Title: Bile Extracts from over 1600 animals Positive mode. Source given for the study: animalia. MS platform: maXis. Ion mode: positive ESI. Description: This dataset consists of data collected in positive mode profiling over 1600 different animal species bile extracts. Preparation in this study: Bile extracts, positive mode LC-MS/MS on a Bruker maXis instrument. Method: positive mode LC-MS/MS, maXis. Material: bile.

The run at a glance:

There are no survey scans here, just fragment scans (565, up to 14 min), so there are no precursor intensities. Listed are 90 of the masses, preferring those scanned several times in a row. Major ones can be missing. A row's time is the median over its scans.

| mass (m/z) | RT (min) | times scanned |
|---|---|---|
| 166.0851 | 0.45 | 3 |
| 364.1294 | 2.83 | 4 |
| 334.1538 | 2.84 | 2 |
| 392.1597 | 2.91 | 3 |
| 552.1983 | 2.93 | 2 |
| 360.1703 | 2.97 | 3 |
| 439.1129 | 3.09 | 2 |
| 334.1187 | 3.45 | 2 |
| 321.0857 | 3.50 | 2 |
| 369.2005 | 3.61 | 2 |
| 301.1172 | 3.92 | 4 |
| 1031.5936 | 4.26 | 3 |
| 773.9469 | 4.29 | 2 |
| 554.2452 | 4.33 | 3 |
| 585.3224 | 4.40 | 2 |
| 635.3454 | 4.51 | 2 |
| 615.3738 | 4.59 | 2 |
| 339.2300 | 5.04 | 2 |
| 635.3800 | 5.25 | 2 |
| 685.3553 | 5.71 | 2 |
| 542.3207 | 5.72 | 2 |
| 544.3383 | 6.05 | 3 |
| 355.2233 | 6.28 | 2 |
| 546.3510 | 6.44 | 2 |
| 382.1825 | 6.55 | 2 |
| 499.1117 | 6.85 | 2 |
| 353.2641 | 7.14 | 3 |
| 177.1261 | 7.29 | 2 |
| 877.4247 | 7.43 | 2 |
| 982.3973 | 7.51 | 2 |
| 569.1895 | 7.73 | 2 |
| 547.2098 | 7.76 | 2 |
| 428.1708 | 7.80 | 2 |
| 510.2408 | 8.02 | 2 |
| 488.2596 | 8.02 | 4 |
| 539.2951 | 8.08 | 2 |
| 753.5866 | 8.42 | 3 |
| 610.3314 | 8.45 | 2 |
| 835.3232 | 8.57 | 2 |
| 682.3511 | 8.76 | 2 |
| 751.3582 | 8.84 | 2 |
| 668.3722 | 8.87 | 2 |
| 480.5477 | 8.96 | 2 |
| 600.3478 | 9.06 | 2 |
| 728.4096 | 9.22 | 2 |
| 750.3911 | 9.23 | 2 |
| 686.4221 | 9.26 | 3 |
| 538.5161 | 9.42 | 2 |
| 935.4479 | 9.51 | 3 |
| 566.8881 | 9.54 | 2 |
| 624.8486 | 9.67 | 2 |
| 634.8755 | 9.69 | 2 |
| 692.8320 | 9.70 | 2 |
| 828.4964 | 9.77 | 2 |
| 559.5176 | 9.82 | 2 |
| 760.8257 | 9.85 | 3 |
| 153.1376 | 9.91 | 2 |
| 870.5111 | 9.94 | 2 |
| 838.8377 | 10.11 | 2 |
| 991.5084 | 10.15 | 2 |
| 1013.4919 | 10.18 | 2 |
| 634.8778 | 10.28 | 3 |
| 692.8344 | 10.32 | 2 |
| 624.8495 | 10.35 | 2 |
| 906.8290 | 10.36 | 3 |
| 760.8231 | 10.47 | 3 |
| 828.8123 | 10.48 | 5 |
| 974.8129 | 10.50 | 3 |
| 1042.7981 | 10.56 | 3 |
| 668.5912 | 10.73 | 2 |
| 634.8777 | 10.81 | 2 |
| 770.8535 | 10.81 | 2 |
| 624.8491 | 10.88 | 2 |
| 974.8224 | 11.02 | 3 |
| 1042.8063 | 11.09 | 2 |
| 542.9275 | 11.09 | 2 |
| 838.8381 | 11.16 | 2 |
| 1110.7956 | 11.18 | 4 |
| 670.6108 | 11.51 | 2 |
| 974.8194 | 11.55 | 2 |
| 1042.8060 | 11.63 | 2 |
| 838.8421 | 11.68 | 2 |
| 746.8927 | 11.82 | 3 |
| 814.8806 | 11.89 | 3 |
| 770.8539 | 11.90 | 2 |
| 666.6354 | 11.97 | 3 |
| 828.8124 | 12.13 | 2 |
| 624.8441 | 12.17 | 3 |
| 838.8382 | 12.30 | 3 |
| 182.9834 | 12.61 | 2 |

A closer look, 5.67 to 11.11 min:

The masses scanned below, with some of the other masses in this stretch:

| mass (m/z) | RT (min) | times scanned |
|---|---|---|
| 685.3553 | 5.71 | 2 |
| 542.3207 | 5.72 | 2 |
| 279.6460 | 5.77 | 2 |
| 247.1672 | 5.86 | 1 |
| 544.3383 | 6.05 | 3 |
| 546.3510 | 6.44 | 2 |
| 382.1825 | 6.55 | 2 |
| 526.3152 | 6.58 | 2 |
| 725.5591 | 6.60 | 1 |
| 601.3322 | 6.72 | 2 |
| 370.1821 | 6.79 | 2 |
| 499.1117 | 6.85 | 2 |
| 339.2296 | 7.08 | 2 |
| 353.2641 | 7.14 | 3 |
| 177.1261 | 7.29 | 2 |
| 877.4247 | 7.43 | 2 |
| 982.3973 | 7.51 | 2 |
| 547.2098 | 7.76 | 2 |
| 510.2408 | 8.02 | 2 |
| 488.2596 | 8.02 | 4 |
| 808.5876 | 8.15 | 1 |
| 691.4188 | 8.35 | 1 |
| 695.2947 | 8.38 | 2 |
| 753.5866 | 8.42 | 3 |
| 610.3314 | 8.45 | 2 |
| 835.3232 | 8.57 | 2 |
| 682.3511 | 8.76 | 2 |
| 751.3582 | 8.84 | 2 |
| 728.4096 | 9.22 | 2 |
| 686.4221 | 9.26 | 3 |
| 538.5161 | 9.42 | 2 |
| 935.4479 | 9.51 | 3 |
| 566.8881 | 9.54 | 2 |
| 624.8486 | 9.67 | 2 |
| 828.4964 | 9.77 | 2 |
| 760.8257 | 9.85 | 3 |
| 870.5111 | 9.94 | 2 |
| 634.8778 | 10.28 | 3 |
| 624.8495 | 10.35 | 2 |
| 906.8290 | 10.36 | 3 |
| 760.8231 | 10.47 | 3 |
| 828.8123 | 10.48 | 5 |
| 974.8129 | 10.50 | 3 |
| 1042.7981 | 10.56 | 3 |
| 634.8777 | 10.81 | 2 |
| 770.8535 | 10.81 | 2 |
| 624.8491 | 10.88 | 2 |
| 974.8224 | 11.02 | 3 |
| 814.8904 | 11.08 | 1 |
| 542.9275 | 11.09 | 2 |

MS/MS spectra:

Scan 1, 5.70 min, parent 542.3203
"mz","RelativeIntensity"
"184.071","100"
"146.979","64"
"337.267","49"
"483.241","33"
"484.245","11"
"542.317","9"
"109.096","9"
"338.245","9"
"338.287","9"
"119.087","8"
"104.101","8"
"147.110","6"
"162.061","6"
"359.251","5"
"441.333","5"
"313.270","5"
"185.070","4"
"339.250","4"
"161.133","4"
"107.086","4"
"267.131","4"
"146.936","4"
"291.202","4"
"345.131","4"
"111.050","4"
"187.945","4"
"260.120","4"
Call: Tentative composition C28H49NO7P+. This scan alone may not settle the call.

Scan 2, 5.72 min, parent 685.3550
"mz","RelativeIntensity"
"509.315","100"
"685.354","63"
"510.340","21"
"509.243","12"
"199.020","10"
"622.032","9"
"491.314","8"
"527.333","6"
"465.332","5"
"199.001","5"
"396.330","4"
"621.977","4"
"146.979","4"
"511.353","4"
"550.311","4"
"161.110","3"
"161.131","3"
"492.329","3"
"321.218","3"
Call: Tentative composition C36H54NaO11+.

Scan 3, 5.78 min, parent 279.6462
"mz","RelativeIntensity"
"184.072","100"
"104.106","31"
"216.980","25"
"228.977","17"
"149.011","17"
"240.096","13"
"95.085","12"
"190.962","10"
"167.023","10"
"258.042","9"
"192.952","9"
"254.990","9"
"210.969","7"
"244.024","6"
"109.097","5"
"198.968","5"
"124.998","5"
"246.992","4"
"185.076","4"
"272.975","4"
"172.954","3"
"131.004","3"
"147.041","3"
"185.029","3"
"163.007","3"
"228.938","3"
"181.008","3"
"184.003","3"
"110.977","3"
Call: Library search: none. No formula scored well.

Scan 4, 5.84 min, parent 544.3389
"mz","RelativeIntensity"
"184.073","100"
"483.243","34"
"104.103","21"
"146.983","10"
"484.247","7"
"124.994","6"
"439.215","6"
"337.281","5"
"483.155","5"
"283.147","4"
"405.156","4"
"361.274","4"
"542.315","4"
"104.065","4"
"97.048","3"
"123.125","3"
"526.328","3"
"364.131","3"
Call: Probably LPC 20:4, C28H50NO7P, as [M+H]+.
Peak assignments:
  m/z 146.983 C4H4O4P+
  m/z 184.073 C5H15NO4P+
  m/z 283.147 C22H19+

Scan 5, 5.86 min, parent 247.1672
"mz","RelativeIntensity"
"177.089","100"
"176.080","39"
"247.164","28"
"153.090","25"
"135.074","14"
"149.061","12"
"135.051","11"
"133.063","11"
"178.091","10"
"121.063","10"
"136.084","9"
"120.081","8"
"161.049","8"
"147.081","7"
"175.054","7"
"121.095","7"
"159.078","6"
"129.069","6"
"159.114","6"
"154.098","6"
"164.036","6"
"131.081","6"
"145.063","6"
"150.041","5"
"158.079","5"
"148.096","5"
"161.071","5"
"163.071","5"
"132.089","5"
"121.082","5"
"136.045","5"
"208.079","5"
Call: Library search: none. No formula scored well. Fragments with one fitting formula: 129.069 C10H9+.

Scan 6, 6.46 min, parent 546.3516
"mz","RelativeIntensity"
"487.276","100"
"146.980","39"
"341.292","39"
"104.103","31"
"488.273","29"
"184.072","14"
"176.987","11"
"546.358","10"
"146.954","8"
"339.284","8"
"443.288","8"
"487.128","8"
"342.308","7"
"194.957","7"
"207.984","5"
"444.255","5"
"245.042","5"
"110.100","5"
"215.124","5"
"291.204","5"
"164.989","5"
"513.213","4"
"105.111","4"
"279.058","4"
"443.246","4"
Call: Tentatively the lipid LPC 18:0 (C26H54NO7P, [M+Na]+).
Peak assignments:
  m/z 215.124 C9H20NaO4+
  m/z 279.058 C8H17NaO7P+
  m/z 339.284 C19H40NaO3+
  m/z 487.276 C23H45NaO7P+ (C3H9N lost)
  m/z 488.273 C22H44NNaO7P+ (C4H10 lost)

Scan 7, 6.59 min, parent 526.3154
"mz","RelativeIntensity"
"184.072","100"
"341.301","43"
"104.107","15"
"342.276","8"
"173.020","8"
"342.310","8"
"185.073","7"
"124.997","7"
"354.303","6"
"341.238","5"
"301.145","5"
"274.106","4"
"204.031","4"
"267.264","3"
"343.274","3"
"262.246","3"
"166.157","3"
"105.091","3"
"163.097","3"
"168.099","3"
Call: Probably LPS 18:0, C24H48NO9P, as [M+H]+.
Peak assignments:
  m/z 104.107 C5H14NO+
  m/z 173.020 C3H10O6P+
  m/z 184.072 C5H15NO4P+
  m/z 342.276 C23H36NO+

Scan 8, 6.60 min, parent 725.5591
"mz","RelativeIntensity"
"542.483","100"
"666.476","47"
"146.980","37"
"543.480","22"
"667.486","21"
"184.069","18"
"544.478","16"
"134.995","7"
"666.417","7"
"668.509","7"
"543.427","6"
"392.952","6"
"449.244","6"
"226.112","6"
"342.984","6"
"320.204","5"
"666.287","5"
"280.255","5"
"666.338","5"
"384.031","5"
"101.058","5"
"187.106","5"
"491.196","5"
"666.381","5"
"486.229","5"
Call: Probably SM 36:4;O2, C41H77N2O6P, as [M+H]+.

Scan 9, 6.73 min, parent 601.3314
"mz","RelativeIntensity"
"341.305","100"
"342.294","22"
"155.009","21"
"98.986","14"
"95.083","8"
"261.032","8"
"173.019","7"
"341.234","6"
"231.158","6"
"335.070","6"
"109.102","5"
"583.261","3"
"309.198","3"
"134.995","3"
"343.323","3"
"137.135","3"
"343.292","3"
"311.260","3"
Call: Probably LPI 18:0, C27H53O12P, as [M+H]+. This scan alone may not settle the call.
Peak assignments:
  m/z 231.158 C12H23O4+
  m/z 341.305 C21H41O3+

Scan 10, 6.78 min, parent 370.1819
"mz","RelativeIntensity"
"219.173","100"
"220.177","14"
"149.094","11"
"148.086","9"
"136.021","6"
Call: The ion is C22H28NO2S+. Likely class: Benzothiazoles.
Peak assignments:
  m/z 136.021 C7H6NS+
  m/z 219.173 C15H23O+ (C7H5NOS lost)

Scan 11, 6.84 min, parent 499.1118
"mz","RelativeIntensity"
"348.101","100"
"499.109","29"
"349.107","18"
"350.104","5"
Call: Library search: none. Tentative formulas, best first: C27H19N2O8+ 0.10.

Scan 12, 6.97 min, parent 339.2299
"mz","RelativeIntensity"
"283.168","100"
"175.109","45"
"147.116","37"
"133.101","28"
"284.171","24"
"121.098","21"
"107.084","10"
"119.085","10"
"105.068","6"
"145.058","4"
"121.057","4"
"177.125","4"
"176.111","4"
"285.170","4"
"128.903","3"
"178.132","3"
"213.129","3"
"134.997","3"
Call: Tentative composition C21H32NaO2+. Another ion of the same compound would help confirm this.
Peak assignments:
  m/z 107.084 C8H11+
  m/z 119.085 C9H11+
  m/z 133.101 C10H13+
  m/z 147.116 C11H15+ (C10H17NaO2 lost)
  m/z 175.109 C10H16NaO+ (C11H16O lost)

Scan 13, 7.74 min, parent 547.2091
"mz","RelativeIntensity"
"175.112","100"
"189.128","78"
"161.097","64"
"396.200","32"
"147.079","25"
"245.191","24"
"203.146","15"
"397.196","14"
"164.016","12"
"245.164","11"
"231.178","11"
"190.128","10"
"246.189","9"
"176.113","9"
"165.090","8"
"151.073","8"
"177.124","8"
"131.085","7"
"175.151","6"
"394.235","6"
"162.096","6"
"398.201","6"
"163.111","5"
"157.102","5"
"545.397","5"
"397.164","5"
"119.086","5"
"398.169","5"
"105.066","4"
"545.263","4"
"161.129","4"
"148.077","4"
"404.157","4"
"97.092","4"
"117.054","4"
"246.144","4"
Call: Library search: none. No formula scored well. Fragments with one fitting formula: 163.111 C11H15O+, 131.085 C10H11+.

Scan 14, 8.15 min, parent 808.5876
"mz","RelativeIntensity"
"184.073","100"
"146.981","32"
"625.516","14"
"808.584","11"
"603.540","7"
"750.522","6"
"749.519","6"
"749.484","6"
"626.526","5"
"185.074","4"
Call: Probably PC 38:5, C46H82NO8P, as [M+H]+. This scan alone may not settle the call.
Peak assignments:
  m/z 184.073 C5H15NO4P+
  m/z 808.584 C46H83NO8P+ precursor

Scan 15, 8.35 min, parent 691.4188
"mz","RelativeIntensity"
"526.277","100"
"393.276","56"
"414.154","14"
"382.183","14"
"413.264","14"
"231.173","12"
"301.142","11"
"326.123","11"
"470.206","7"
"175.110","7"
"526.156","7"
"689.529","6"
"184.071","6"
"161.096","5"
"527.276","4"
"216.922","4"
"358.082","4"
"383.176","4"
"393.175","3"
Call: Tentative composition C40H60NaO8+. This scan alone may not settle the call. Some main peaks are unassigned, so the spectrum may be mixed.

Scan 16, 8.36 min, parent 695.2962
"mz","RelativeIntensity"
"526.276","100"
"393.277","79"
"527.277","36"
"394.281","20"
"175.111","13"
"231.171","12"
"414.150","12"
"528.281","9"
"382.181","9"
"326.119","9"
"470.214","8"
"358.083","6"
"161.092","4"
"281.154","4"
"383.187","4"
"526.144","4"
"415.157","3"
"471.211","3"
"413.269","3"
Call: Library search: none. Tentative formulas, best first: C28H47N4O16+ 0.14.

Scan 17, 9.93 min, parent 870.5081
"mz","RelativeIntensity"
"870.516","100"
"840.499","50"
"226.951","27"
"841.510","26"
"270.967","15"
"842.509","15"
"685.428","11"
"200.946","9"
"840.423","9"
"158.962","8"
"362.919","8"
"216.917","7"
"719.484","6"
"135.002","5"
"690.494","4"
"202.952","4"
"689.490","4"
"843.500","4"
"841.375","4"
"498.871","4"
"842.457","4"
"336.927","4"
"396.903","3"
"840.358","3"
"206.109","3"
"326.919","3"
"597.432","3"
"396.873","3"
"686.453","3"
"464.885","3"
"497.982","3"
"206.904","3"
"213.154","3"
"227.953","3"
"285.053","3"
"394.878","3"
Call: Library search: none. No formula scored well. Mass differences fit CO to 842.509, CH2O to 840.499.

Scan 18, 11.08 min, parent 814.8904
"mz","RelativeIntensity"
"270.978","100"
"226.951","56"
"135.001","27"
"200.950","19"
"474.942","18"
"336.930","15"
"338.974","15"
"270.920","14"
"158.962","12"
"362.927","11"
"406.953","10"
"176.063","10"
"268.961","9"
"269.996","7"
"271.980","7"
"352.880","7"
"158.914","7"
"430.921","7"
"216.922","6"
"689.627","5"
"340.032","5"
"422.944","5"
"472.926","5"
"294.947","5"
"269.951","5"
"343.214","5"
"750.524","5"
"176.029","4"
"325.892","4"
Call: Reads as salt cluster ion (C12H21N2O22PNa7K2+).

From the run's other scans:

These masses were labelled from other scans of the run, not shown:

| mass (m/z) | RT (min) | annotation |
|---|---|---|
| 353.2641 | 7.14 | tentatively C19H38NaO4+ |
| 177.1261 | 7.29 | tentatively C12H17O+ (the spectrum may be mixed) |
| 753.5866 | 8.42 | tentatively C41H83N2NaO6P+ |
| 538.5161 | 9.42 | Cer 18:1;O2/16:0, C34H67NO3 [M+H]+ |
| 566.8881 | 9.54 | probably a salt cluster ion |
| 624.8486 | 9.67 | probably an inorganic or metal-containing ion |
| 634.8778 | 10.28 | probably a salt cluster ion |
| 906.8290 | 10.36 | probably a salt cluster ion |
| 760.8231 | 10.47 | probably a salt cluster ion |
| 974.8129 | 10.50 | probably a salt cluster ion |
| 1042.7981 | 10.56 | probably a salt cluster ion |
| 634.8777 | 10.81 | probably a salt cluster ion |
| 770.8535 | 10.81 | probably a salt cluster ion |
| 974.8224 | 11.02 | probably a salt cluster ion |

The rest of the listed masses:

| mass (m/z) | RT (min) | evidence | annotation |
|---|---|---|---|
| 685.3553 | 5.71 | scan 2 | tentatively C36H54NaO11+ |
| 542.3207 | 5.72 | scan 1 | tentatively C28H49NO7P+ |
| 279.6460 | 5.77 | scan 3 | unassigned |
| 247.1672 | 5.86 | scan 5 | unassigned |
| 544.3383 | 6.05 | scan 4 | likely LPC 20:4, C28H50NO7P [M+H]+ |
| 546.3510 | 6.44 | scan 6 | tentatively LPC 18:0, C26H54NO7P [M+Na]+ |
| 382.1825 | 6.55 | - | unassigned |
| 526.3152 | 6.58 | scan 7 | likely LPS 18:0, C24H48NO9P [M+H]+ |
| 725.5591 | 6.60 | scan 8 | likely SM 36:4;O2, C41H77N2O6P [M+H]+ |
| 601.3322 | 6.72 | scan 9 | likely LPI 18:0, C27H53O12P [M+H]+ |
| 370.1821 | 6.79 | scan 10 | C22H28NO2S+ |
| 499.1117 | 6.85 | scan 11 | unassigned |
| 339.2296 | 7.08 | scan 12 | tentatively C21H32NaO2+ |
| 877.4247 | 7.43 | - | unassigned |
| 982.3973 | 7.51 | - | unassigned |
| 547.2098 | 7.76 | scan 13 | unassigned |
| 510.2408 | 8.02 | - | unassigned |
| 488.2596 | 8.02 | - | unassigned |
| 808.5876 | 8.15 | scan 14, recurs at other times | likely PC 38:5, C46H82NO8P [M+H]+ (perhaps background, or a peak's tail) |
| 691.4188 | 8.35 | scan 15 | tentatively C40H60NaO8+ (the spectrum may be mixed) |
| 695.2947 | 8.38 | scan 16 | unassigned |
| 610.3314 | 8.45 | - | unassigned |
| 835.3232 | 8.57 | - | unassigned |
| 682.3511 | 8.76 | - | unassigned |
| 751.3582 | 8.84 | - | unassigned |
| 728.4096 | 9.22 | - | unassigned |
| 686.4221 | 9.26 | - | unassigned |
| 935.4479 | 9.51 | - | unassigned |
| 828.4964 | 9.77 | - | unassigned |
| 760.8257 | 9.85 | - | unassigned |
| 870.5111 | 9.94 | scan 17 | unassigned |
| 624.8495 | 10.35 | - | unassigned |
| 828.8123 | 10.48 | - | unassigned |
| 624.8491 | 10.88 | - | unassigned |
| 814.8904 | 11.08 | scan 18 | probably a salt cluster ion |
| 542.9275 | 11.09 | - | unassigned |